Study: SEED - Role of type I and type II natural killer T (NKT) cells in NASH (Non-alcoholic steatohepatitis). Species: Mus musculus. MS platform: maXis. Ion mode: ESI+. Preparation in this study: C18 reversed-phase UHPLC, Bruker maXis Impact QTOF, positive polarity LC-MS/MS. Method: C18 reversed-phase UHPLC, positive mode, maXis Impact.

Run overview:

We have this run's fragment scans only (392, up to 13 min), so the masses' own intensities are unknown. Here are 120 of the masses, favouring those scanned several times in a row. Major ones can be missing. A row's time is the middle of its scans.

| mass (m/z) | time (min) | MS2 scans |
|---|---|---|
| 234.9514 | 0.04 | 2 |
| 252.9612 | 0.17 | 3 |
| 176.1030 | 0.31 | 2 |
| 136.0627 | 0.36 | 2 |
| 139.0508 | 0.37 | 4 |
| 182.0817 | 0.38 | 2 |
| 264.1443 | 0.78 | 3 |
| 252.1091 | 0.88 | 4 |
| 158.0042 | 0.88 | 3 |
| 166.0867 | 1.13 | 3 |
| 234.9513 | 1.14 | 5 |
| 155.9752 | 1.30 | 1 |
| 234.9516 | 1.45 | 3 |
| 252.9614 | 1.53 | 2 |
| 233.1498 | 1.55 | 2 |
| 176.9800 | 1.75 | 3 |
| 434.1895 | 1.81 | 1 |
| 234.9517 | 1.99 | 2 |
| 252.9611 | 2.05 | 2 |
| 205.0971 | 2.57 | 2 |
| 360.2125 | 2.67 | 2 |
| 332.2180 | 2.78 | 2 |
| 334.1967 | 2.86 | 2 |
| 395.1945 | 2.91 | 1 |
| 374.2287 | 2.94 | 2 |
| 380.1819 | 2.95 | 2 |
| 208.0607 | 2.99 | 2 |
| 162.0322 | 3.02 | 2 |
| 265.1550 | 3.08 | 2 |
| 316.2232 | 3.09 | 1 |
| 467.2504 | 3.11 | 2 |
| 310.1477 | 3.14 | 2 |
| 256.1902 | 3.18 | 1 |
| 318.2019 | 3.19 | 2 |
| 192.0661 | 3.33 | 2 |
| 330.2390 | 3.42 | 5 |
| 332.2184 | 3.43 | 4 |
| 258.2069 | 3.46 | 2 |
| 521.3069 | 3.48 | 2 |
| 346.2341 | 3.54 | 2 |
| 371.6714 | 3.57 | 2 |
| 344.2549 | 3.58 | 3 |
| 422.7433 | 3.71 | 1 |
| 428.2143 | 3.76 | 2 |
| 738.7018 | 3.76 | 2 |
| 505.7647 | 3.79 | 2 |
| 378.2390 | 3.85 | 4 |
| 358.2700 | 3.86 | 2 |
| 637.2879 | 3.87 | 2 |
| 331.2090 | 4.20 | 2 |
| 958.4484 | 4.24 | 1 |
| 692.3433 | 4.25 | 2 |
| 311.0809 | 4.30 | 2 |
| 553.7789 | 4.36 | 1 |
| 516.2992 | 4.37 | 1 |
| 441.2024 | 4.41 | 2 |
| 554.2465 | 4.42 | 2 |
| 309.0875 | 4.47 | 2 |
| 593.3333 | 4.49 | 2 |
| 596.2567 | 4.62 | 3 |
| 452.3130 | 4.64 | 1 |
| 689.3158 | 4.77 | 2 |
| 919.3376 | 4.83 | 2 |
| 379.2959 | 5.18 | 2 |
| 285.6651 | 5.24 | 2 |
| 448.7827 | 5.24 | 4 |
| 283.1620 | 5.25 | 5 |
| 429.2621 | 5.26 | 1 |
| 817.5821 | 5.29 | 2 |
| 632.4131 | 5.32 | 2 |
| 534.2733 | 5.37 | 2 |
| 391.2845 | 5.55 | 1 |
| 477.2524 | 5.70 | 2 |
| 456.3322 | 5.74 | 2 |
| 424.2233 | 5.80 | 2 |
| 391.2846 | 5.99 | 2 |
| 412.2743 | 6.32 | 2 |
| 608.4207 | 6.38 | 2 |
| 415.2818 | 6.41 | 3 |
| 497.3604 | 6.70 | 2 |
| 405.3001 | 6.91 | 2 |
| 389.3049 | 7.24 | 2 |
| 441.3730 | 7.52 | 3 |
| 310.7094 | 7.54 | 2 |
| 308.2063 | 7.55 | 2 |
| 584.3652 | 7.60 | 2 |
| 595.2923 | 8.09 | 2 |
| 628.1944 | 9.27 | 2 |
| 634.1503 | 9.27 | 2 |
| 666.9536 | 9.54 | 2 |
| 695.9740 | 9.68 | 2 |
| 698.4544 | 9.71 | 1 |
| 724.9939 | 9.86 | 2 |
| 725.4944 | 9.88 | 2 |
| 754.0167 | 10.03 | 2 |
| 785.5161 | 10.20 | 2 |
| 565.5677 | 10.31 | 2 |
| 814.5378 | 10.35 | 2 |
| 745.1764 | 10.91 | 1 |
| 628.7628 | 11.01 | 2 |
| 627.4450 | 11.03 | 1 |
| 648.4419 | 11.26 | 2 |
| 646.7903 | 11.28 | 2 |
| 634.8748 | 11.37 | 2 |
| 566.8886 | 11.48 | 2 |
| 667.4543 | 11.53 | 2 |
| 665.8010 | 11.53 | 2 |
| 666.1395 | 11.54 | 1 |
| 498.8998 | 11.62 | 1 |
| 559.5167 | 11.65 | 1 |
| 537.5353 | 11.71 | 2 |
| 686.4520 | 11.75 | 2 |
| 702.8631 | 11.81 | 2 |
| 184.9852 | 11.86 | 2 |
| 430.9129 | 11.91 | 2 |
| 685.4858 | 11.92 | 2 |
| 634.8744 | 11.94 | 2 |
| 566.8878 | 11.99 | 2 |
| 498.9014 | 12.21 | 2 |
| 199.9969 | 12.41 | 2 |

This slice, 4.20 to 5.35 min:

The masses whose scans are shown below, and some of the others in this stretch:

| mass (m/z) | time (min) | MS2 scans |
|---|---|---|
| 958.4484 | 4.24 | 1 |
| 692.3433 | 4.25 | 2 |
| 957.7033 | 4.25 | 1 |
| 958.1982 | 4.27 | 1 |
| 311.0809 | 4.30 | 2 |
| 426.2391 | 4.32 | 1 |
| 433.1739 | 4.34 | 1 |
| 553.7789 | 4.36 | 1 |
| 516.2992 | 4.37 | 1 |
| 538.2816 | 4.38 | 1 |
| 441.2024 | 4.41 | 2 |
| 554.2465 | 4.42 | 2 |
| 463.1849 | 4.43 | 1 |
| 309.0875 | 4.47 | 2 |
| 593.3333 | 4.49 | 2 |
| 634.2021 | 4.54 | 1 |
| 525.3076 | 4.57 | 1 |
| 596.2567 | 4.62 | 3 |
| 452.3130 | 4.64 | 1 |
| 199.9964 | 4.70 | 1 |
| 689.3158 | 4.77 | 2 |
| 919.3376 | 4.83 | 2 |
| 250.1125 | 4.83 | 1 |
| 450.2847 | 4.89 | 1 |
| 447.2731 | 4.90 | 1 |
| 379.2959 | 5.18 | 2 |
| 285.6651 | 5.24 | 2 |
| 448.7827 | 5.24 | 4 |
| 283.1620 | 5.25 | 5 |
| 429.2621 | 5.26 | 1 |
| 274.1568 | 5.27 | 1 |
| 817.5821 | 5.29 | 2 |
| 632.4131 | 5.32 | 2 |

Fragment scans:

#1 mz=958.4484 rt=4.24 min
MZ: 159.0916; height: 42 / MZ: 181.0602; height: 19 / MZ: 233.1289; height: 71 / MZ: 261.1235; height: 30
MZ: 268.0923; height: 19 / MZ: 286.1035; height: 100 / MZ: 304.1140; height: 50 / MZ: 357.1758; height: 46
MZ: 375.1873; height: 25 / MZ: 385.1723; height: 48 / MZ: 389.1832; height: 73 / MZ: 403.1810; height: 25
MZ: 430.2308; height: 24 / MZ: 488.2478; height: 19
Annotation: Fragments with one fitting formula: 159.0916 C10H11N2+. Often a marker: 159.0916 (tryptophan immonium); isomers are possible.

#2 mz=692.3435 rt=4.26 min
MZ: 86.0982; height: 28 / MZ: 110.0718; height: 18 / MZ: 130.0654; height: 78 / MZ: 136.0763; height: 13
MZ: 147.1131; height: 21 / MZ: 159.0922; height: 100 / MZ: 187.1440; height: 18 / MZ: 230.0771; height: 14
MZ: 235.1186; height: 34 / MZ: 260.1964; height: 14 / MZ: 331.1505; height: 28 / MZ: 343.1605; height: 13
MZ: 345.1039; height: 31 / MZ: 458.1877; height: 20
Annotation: Fragments with one fitting formula: 159.0922 C10H11N2+, 147.1131 C6H15N2O2+, 136.0763 C8H10NO+, 130.0654 C9H8N+, 110.0718 C5H8N3+. Often a marker: 159.0922 (tryptophan immonium), 130.0654 (indole methylene), 110.0718 (histidine immonium); isomers are possible.

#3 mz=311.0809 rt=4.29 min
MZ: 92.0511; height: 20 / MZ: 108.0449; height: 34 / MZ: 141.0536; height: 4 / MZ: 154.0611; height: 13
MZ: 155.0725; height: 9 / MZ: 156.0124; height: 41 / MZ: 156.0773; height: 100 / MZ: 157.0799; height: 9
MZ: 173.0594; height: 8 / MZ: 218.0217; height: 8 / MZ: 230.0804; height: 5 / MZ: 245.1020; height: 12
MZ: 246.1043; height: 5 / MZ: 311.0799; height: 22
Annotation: [M+H]+ of C12H14N4O4S, probably Sulfadimethoxine, COc1cc(NS(=O)(=O)c2ccc(N)cc2)nc(OC)n1. Likely class: Benzene and substituted derivatives.
Candidates for C12H14N4O4S [M+H]+, with the chance of each: 0.79 Sulfadimethoxine, COc1cc(NS(=O)(=O)c2ccc(N)cc2)nc(OC)n1 | 0.09 sulphamoprine, COc1cc(OC)nc(NS(=O)(=O)c2ccc(N)cc2)n1 | 0.05 Sulfadoxine, COc1ncnc(NS(=O)(=O)c2ccc(N)cc2)c1OC | 0.07 something else
Peak formulas, by exact mass: 108.0449 C6H6NO+ | 154.0611 C6H8N3O2+ from *Nc1cc(OC)nc(OC)n1 | 156.0124 C6H6NO2S+ from *S(=O)(=O)c1ccc(N)cc1 | 156.0773 C6H10N3O2+ from *Nc1cc(OC)nc(OC)n1 | 311.0799 C12H15N4O4S+ (precursor)

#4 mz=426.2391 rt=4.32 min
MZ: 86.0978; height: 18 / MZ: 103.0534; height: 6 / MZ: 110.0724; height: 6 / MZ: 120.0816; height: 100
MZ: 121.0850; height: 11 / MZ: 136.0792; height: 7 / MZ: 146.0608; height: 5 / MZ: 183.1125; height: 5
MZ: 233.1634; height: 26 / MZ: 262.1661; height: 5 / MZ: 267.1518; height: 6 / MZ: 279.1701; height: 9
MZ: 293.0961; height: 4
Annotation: Ion C24H32N3O4+, likely [M+H]+ of C24H31N3O4; structure open.
Candidates for C24H31N3O4 [M+H]+, with the chance of each: 0.25 Phe-Leu-Phe, CC(C)CC(NC(=O)C(N)Cc1ccccc1)C(=O)NC(Cc1ccccc1)C(=O)O | 0.14 Leu-Phe-Phe, CC(C)CC(N)C(=O)NC(Cc1ccccc1)C(=O)NC(Cc1ccccc1)C(=O)O | 0.04 Phe-Phe-Leu, CC(C)CC(NC(=O)C(Cc1ccccc1)NC(=O)C(N)Cc1ccccc1)C(=O)O | 0.03 Phe-Ile-Phe, CCC(C)C(NC(=O)C(N)Cc1ccccc1)C(=O)NC(Cc1ccccc1)C(=O)O | 0.54 something else
Peak formulas, by exact mass: 110.0724 C5H8N3+ | 120.0816 C8H10N+ | 146.0608 C9H8NO+ | 183.1125 C9H15N2O2+ | 279.1701 C15H23N2O3+

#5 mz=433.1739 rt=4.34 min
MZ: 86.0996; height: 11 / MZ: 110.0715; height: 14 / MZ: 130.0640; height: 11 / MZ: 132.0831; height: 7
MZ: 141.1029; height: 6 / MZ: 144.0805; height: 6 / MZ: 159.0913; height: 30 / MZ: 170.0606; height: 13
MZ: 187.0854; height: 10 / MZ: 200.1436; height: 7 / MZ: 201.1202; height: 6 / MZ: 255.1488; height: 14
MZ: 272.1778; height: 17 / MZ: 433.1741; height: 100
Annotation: Tentatively COc1cc(C=CC(=O)NCCCCNC(=O)C=Cc2ccc(O)cc2)ccc1O (C23H26N2O5, [M+Na]+). This ion alone may not settle the call.
Peak formulas, by exact mass: 130.0640 C7H9NNa+ | 141.1029 C7H13N2O+ | 144.0805 C10H10N+ | 159.0913 C10H11N2+ | 170.0606 C11H8NO+ | 187.0854 C9H12N2NaO+ | 200.1436 C14H18N+ | 272.1778 C18H24O2+• | 433.1741 C23H26N2NaO5+ (precursor)

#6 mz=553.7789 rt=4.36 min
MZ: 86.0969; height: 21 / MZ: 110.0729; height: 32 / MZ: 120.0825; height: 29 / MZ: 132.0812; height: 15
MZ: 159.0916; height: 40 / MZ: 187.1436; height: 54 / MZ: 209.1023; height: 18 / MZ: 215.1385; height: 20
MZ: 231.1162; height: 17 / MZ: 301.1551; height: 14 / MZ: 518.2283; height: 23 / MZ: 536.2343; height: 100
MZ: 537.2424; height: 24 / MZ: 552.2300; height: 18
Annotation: Fragments with one fitting formula: 159.0916 C10H11N2+, 132.0812 C9H10N+, 86.0969 C5H12N+. Often a marker: 159.0916 (tryptophan immonium), 86.0969 (leucine or isoleucine immonium); isomers are possible.

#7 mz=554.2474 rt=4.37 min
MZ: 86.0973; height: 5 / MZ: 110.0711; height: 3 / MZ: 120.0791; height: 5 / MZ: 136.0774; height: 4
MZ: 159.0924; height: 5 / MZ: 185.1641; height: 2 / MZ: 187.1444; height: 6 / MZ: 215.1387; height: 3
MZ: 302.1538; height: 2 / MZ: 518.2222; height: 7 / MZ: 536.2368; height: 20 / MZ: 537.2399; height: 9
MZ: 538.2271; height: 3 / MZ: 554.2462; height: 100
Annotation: Fragments with one fitting formula: 159.0924 C10H11N2+, 110.0711 C5H8N3+, 86.0973 C5H12N+. Often a marker: 159.0924 (tryptophan immonium), 110.0711 (histidine immonium), 86.0973 (leucine or isoleucine immonium); isomers are possible.

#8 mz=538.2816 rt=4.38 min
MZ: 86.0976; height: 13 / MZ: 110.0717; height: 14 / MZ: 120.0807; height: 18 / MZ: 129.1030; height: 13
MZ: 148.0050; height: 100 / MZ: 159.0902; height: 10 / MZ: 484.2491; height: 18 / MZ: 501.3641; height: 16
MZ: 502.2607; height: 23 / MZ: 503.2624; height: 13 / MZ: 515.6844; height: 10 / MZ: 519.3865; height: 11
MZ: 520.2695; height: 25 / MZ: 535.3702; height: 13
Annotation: Ion C26H45NNaO7S+, likely [M+Na]+ of C26H45NO7S; structure open. Likely class: Steroids and steroid derivatives.
Peak formulas, by exact mass: 86.0976 C5H12N+ | 120.0807 C8H10N+ | 148.0050 C2H7NNaO3S+

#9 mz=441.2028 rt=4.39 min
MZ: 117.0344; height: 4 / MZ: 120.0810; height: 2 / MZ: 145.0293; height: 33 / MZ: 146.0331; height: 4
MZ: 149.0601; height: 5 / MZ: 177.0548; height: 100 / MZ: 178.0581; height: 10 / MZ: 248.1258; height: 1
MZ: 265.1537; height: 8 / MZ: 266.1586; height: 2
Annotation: C24H28N2O6, seen as [M+H]+. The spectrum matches Diferuloyl putrescine, C(CCNC(=O)C=Cc1ccc(O)c(OC)c1)CNC(=O)C=Cc1ccc(O)c(OC)c1 (MSI level 2).
Peak formulas, by exact mass: 117.0344 C8H5O+ | 145.0293 C9H5O2+ | 149.0601 C9H9O2+ from *C=Cc1ccc(O)c(OC)c1 | 177.0548 C10H9O3+ feruloyl acylium

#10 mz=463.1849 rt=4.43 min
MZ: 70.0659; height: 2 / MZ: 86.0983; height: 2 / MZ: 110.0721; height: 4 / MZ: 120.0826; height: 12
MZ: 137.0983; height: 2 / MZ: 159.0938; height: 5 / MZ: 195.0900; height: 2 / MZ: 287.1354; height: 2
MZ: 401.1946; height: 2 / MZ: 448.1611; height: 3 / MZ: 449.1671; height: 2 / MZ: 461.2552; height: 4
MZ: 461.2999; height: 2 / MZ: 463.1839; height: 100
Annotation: Appears at about the same time as scan 9, and the two masses fit one molecule, C24H28N2O6, as [M+H]+ there and [M+Na]+ here. So this ion is probably C24H28N2NaO6+.

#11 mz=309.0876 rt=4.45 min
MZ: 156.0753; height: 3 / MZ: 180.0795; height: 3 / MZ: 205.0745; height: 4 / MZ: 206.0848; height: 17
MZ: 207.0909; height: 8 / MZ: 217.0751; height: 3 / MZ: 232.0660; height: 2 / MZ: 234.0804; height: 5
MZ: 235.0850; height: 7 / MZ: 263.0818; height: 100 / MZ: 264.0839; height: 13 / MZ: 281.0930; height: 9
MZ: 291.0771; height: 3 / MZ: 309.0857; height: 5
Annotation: [M+H]+ of C17H12N2O4, probably Flazin, O=C(O)c1cc2c([nH]c3ccccc32)c(-c2ccc(CO)o2)n1. Likely class: Harmala alkaloids.
Candidates for C17H12N2O4 [M+H]+, with the chance of each: 0.81 Flazin, O=C(O)c1cc2c([nH]c3ccccc32)c(-c2ccc(CO)o2)n1 | 0.19 something else
Peak formulas, by exact mass: 206.0848 C14H10N2+• | 263.0818 C16H11N2O2+ | 281.0930 C16H13N2O3+ | 309.0857 C17H13N2O4+ (precursor)

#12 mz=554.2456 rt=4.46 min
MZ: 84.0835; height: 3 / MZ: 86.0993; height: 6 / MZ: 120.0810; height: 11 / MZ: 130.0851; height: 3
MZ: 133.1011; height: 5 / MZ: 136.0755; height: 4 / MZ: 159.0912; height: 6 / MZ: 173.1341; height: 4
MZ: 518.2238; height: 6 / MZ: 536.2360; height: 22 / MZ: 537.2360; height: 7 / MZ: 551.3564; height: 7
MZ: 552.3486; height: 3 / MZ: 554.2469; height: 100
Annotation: Mass differences fit H2O to 536.2360. Fragments with one fitting formula: 133.1011 C10H13+, 120.0810 C8H10N+. Often a marker: 120.0810 (phenylalanine immonium); isomers are possible.

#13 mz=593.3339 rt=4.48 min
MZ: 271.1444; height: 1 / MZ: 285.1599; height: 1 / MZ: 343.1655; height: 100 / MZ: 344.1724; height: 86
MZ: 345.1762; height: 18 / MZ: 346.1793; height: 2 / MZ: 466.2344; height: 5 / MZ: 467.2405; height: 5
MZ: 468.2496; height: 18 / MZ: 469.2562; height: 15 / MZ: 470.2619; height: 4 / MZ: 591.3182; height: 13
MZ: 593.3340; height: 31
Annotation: Ion C33H45N4O6+, likely [M+H]+ of C33H44N4O6; structure open.

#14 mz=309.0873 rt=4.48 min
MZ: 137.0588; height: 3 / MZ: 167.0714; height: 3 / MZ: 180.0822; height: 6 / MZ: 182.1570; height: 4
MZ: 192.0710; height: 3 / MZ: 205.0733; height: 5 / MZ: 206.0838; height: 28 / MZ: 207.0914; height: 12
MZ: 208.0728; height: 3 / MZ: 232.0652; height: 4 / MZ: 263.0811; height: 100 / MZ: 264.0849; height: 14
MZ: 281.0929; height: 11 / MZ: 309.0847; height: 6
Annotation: Composition C17H13N2O4+; not identified further.

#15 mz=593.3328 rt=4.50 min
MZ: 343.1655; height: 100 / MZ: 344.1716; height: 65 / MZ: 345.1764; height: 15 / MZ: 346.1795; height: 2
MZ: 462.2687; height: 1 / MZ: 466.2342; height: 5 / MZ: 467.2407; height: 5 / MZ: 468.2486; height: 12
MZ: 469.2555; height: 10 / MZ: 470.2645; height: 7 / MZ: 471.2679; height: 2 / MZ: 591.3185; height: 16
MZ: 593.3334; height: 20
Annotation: Ion C33H45N4O6+, likely [M+H]+ of C33H44N4O6; structure open.
Candidates for C33H44N4O6 [M+H]+, with the chance of each: 0.12 CCC1=C(C)C(=O)NC1CC1=NC(=Cc2[nH]c(CC3NC(=O)C(CC)C3C)c(C)c2CCC(=O)O)C(CCC(=O)O)=C1C (in silico) | 0.04 CCC=C(C)C(Cc1[nH]c(C=C2N=C(CC3NC(=O)C(C)=C3CC)C(C)=C2CCC(=O)O)c(CCC(=O)O)c1C)NC=O | 0.84 something else
Peak formulas, by exact mass: 343.1655 C19H23N2O4+ | 344.1716 C14H24N4O6+• | 466.2342 C26H32N3O5+ | 593.3334 C33H45N4O6+ (precursor)

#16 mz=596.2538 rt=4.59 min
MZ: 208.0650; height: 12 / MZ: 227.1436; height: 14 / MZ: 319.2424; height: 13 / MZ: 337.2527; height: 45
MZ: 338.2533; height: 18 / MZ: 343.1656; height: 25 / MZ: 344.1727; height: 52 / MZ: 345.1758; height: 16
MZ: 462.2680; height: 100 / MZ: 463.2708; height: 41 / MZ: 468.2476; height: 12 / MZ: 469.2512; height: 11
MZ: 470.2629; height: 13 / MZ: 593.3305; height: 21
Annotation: Tentatively 3-Sulfocholyltaurine, CC(CCC(=O)NCCS(=O)(=O)O)C1CCC2C3C(O)CC4CC(OS(=O)(=O)O)CCC4(C)C3CC(O)C12C or a related isomer (C26H45NO10S2, [M+H]+).
Candidates for C26H45NO10S2 [M+H]+, with the chance of each: 0.42 3-Sulfocholyltaurine, CC(CCC(=O)NCCS(=O)(=O)O)C1CCC2C3C(O)CC4CC(OS(=O)(=O)O)CCC4(C)C3CC(O)C12C | 0.06 CC(CCC(=O)NCCS(=O)(=O)O)C1CCC2C3C(OS(=O)(=O)O)CC4CC(O)CCC4(C)C3CC(O)C12C | 0.52 something else
Peak formulas, by exact mass: 208.0650 C7H14NO4S+ | 227.1436 C16H19O+ | 319.2424 C24H31+ | 337.2527 C24H33O+ | 343.1656 C17H29NO2S2+• | 468.2476 C21H42NO6S2+ | 469.2512 C24H39NO6S+•

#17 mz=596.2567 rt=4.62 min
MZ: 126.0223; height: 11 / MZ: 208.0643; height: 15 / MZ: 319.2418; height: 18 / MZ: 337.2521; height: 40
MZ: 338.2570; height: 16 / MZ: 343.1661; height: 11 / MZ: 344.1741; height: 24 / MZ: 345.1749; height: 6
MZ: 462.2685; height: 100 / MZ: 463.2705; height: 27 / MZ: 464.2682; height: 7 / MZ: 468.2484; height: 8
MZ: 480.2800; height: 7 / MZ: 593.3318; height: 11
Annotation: Composition C26H46NO10S2+; not identified further.

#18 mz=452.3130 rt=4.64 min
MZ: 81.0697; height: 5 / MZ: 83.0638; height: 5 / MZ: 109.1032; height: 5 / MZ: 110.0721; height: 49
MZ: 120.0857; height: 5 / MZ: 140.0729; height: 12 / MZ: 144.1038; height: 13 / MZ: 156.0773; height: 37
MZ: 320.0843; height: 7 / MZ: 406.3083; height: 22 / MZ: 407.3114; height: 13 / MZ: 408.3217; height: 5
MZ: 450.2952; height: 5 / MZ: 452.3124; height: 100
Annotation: Ion C24H42N3O5+, likely [M+H]+ of C24H41N3O5; structure open. A better scan would help confirm this.
Peak formulas, by exact mass: 81.0697 C6H9+ | 110.0721 C5H8N3+ | 156.0773 C6H10N3O2+ | 406.3083 C23H40N3O3+ | 452.3124 C24H42N3O5+ (precursor)

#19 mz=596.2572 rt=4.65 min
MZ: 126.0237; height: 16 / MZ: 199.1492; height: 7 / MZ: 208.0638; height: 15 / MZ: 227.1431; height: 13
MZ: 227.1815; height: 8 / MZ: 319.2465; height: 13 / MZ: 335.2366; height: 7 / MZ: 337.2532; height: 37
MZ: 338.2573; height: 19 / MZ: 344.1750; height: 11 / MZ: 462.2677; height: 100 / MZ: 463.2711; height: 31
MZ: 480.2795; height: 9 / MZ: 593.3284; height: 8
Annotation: Tentatively 3-Sulfocholyltaurine, CC(CCC(=O)NCCS(=O)(=O)O)C1CCC2C3C(O)CC4CC(OS(=O)(=O)O)CCC4(C)C3CC(O)C12C or a related isomer (C26H45NO10S2, [M+H]+). Likely class: Steroids and steroid derivatives.
Candidates for C26H45NO10S2 [M+H]+, with the chance of each: 0.42 3-Sulfocholyltaurine, CC(CCC(=O)NCCS(=O)(=O)O)C1CCC2C3C(O)CC4CC(OS(=O)(=O)O)CCC4(C)C3CC(O)C12C | 0.06 CC(CCC(=O)NCCS(=O)(=O)O)C1CCC2C3C(OS(=O)(=O)O)CC4CC(O)CCC4(C)C3CC(O)C12C | 0.52 something else
Peak formulas, by exact mass: 199.1492 C15H19+ | 208.0638 C7H14NO4S+ | 227.1431 C16H19O+ | 319.2465 C21H35S+ | 337.2532 C24H33O+ | 344.1750 C13H30NO7S+

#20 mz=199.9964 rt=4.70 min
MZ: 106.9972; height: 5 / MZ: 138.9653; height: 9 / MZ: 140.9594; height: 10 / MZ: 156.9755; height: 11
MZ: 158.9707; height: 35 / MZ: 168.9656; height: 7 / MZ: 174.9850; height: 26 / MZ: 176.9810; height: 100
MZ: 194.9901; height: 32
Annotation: Reads as inorganic or metal-containing ion.

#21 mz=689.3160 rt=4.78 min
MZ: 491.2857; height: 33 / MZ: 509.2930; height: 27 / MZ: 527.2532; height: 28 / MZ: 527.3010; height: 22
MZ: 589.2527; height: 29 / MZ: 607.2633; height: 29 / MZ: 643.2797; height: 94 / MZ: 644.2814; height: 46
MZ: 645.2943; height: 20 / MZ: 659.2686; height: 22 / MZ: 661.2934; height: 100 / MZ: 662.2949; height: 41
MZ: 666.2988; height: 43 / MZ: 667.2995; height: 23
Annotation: No confident match or formula.

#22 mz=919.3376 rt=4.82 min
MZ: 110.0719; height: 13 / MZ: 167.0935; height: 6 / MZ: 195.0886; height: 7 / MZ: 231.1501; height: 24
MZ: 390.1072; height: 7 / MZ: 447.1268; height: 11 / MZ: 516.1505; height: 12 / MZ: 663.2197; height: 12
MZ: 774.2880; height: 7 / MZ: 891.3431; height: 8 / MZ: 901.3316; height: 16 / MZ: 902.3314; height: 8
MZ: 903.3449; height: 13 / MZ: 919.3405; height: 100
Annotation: Mass differences fit H2O to 901.3316, CO to 891.3431. Fragments with one fitting formula: 167.0935 C7H11N4O+, 110.0719 C5H8N3+. Often a marker: 110.0719 (histidine immonium); isomers are possible.

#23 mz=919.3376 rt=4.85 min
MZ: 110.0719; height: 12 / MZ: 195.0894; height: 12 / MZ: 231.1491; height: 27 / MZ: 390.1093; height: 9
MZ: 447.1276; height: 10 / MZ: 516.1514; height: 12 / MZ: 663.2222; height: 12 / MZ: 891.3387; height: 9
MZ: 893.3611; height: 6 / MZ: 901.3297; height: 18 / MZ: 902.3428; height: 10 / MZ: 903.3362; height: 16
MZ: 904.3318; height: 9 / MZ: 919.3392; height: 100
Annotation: Mass differences fit H2O to 901.3297. Fragments with one fitting formula: 110.0719 C5H8N3+. Often a marker: 110.0719 (histidine immonium); isomers are possible.

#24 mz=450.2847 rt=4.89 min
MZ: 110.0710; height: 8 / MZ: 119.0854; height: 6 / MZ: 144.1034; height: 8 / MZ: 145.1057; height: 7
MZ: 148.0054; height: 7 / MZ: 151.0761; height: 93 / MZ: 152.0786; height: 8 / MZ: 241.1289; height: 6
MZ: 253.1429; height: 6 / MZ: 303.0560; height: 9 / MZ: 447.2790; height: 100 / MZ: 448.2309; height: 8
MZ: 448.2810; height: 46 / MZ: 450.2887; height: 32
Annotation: Fragments with one fitting formula: 151.0761 C9H11O2+, 119.0854 C9H11+, 110.0710 C5H8N3+.

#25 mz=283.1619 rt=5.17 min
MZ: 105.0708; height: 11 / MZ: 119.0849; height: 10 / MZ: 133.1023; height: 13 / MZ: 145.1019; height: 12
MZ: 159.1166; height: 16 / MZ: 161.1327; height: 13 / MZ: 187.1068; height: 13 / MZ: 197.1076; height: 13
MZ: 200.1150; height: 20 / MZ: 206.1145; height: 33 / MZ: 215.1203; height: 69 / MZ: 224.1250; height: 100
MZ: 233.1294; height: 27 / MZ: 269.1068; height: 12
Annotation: No confident match or formula.

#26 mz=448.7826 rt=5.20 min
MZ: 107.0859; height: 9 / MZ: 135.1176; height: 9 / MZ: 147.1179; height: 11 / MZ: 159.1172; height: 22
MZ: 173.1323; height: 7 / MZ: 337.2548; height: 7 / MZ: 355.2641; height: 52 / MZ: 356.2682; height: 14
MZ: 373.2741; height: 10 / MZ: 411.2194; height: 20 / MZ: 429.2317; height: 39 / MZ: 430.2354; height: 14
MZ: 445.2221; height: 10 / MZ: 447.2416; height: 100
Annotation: Fragments with one fitting formula: 159.1172 C12H15+, 147.1179 C11H15+, 135.1176 C10H15+, 107.0859 C8H11+.

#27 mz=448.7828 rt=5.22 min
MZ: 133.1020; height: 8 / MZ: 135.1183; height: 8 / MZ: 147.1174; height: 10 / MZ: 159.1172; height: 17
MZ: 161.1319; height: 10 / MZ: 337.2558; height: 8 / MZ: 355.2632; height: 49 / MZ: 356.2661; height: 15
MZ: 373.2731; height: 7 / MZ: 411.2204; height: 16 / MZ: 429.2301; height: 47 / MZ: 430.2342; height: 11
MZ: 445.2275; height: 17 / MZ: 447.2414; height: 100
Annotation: Fragments with one fitting formula: 159.1172 C12H15+, 147.1174 C11H15+, 133.1020 C10H13+.

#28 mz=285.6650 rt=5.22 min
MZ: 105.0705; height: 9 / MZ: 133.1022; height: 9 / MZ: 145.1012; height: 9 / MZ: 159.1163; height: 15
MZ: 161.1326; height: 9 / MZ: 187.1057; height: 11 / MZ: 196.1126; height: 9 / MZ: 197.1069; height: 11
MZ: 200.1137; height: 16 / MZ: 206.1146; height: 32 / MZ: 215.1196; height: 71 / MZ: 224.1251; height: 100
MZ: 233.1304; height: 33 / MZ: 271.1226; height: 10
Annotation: No confident match or formula.

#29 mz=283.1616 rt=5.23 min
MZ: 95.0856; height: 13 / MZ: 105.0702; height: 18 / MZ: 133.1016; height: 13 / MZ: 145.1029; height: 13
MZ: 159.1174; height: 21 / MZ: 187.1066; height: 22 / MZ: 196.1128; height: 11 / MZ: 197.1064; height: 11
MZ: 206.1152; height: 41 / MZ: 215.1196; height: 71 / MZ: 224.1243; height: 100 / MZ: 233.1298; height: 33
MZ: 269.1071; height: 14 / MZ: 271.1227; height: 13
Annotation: Fragments with one fitting formula: 95.0856 C7H11+.

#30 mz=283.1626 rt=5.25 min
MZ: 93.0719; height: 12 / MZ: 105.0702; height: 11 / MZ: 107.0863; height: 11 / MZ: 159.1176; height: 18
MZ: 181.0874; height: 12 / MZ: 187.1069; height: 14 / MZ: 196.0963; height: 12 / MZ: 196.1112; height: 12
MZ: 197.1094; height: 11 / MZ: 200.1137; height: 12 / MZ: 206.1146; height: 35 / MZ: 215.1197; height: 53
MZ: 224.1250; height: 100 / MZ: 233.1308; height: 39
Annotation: Unassigned.

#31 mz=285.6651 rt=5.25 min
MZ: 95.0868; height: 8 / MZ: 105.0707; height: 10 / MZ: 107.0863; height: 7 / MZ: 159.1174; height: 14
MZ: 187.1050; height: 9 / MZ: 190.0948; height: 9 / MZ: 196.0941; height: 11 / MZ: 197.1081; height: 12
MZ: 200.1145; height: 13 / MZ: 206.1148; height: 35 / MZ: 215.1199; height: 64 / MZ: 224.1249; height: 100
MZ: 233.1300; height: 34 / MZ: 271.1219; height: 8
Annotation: Unknown.

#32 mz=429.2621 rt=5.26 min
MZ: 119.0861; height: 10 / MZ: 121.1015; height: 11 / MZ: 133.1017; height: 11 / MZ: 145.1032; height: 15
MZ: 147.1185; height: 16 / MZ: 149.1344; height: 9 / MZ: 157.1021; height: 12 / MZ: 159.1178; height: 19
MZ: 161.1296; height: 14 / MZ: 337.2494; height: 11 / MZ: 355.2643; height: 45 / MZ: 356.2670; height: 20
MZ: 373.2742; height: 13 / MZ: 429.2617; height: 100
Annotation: Ion C24H38NaO5+, likely [M+Na]+ of C24H38O5; structure open. A better scan would help confirm this.
Candidates for C24H38O5 [M+Na]+, with the chance of each: 0.25 3-Dehydrocholic acid, CC(CCC(=O)O)C1CCC2C3C(O)CC4CC(=O)CCC4(C)C3CC(O)C12C | 0.07 CC1CC(=O)C(C)(CCC(=O)O)C2CCC3(C)C(C(C)CCC(=O)O)CCC3C12 | 0.06 CC(CCC(=O)O)C1CCC2C3C(O)CC4CC(O)CCC4(C)C3C(=O)CC12C | 0.05 CC(CCC(=O)O)C1CCC2C3C(=O)C(O)C4CC(O)CCC4(C)C3CCC12C | 0.57 something else
Peak formulas, by exact mass: 119.0861 C9H11+ | 121.1015 C9H13+ | 133.1017 C10H13+ | 157.1021 C12H13+ | 159.1178 C12H15+ | 355.2643 C24H35O2+ | 429.2617 C24H38NaO5+ (precursor)

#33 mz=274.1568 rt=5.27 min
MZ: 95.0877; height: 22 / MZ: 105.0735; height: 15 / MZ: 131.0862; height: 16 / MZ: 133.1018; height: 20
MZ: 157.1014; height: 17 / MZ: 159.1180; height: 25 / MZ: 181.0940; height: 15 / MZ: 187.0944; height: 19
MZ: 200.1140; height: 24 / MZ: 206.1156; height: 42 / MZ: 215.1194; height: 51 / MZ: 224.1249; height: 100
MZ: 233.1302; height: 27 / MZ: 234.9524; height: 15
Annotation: Fragments with one fitting formula: 159.1180 C12H15+, 157.1014 C12H13+, 133.1018 C10H13+, 131.0862 C10H11+.

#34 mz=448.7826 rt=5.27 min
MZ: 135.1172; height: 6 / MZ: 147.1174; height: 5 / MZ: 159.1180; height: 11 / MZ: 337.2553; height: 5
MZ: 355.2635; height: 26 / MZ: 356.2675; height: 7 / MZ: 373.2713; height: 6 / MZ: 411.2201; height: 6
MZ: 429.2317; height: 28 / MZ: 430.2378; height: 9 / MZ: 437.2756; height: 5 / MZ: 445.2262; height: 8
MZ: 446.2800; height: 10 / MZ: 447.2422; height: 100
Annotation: Fragments with one fitting formula: 159.1180 C12H15+, 147.1174 C11H15+, 135.1172 C10H15+.

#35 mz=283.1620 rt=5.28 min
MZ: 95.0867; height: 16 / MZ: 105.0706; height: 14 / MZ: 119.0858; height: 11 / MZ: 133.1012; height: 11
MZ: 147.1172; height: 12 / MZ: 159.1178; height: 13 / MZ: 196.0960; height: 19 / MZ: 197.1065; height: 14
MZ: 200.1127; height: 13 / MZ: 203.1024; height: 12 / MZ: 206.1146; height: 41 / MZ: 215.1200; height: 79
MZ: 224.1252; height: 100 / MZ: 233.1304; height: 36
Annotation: Unknown.

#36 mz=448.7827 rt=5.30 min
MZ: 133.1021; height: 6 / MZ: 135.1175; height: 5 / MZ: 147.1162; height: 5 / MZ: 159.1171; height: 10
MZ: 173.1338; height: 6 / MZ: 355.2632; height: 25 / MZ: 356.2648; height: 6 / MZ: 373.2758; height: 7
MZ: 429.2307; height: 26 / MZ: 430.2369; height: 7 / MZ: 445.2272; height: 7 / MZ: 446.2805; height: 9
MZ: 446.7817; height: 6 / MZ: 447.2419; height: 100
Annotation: Fragments with one fitting formula: 173.1338 C13H17+, 159.1171 C12H15+, 135.1175 C10H15+, 133.1021 C10H13+.

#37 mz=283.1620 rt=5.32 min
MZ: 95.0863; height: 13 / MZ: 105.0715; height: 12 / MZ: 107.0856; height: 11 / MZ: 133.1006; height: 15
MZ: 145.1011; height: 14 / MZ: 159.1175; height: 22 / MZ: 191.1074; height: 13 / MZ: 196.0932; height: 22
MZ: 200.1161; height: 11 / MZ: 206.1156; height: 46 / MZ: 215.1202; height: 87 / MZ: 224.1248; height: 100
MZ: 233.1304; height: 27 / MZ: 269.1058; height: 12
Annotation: Fragments with one fitting formula: 95.0863 C7H11+.

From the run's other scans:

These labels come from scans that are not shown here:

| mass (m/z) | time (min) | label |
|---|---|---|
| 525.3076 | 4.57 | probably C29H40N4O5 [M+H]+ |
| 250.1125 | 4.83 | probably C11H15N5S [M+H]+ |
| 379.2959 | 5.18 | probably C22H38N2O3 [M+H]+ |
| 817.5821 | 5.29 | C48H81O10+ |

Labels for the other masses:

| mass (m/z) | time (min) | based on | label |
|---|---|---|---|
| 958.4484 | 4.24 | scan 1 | no label |
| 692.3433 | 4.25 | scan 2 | no label |
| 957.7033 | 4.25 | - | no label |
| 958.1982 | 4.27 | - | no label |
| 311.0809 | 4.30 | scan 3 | likely Sulfadimethoxine, C12H14N4O4S [M+H]+, often an added standard |
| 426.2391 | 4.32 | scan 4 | probably C24H31N3O4 [M+H]+ |
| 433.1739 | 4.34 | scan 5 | tentatively COc1cc(C=CC(=O)NCCCCNC(=O)C=Cc2ccc(O)cc2)ccc1O, C23H26N2O5 [M+Na]+ |
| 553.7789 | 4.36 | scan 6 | no label |
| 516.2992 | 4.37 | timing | probably [M+H]+ of the molecule that gives 538.2816 (C26H45NO7S) |
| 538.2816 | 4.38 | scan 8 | probably C26H45NO7S [M+Na]+ |
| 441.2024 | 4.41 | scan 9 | putatively Diferuloyl putrescine, C24H28N2O6 [M+H]+ |
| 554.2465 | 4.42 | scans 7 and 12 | no label |
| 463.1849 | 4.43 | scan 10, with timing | probably [M+Na]+ of the molecule that gives 441.2024 (putatively Diferuloyl putrescine) |
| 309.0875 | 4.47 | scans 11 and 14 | likely Flazin, C17H12N2O4 [M+H]+ |
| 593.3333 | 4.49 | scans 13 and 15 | probably C33H44N4O6 [M+H]+ |
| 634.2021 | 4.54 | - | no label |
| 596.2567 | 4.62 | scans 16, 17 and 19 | tentatively 3-Sulfocholyltaurine or an isomer, C26H45NO10S2 [M+H]+ |
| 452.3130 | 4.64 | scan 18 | probably C24H41N3O5 [M+H]+ |
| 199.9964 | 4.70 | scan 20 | probably an inorganic or metal-containing ion |
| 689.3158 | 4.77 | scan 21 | no label |
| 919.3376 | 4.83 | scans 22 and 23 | no label |
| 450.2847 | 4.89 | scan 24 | no label |
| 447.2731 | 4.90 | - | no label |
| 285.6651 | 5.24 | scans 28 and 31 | no label |
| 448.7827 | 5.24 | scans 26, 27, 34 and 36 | no label |
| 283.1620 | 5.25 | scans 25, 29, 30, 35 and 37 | no label |
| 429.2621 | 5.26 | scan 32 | probably C24H38O5 [M+Na]+ |
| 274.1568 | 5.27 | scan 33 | no label |
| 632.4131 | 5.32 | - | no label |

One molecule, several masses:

- At 4.38 min, 2 masses probably come from one molecule, C26H45NO7S: 538.2816 [M+Na]+ and 516.2992 [M+H]+.
- At 4.41 min, 2 masses probably come from one molecule, putatively Diferuloyl putrescine (C24H28N2O6): 441.2024 [M+H]+ and 463.1849 [M+Na]+.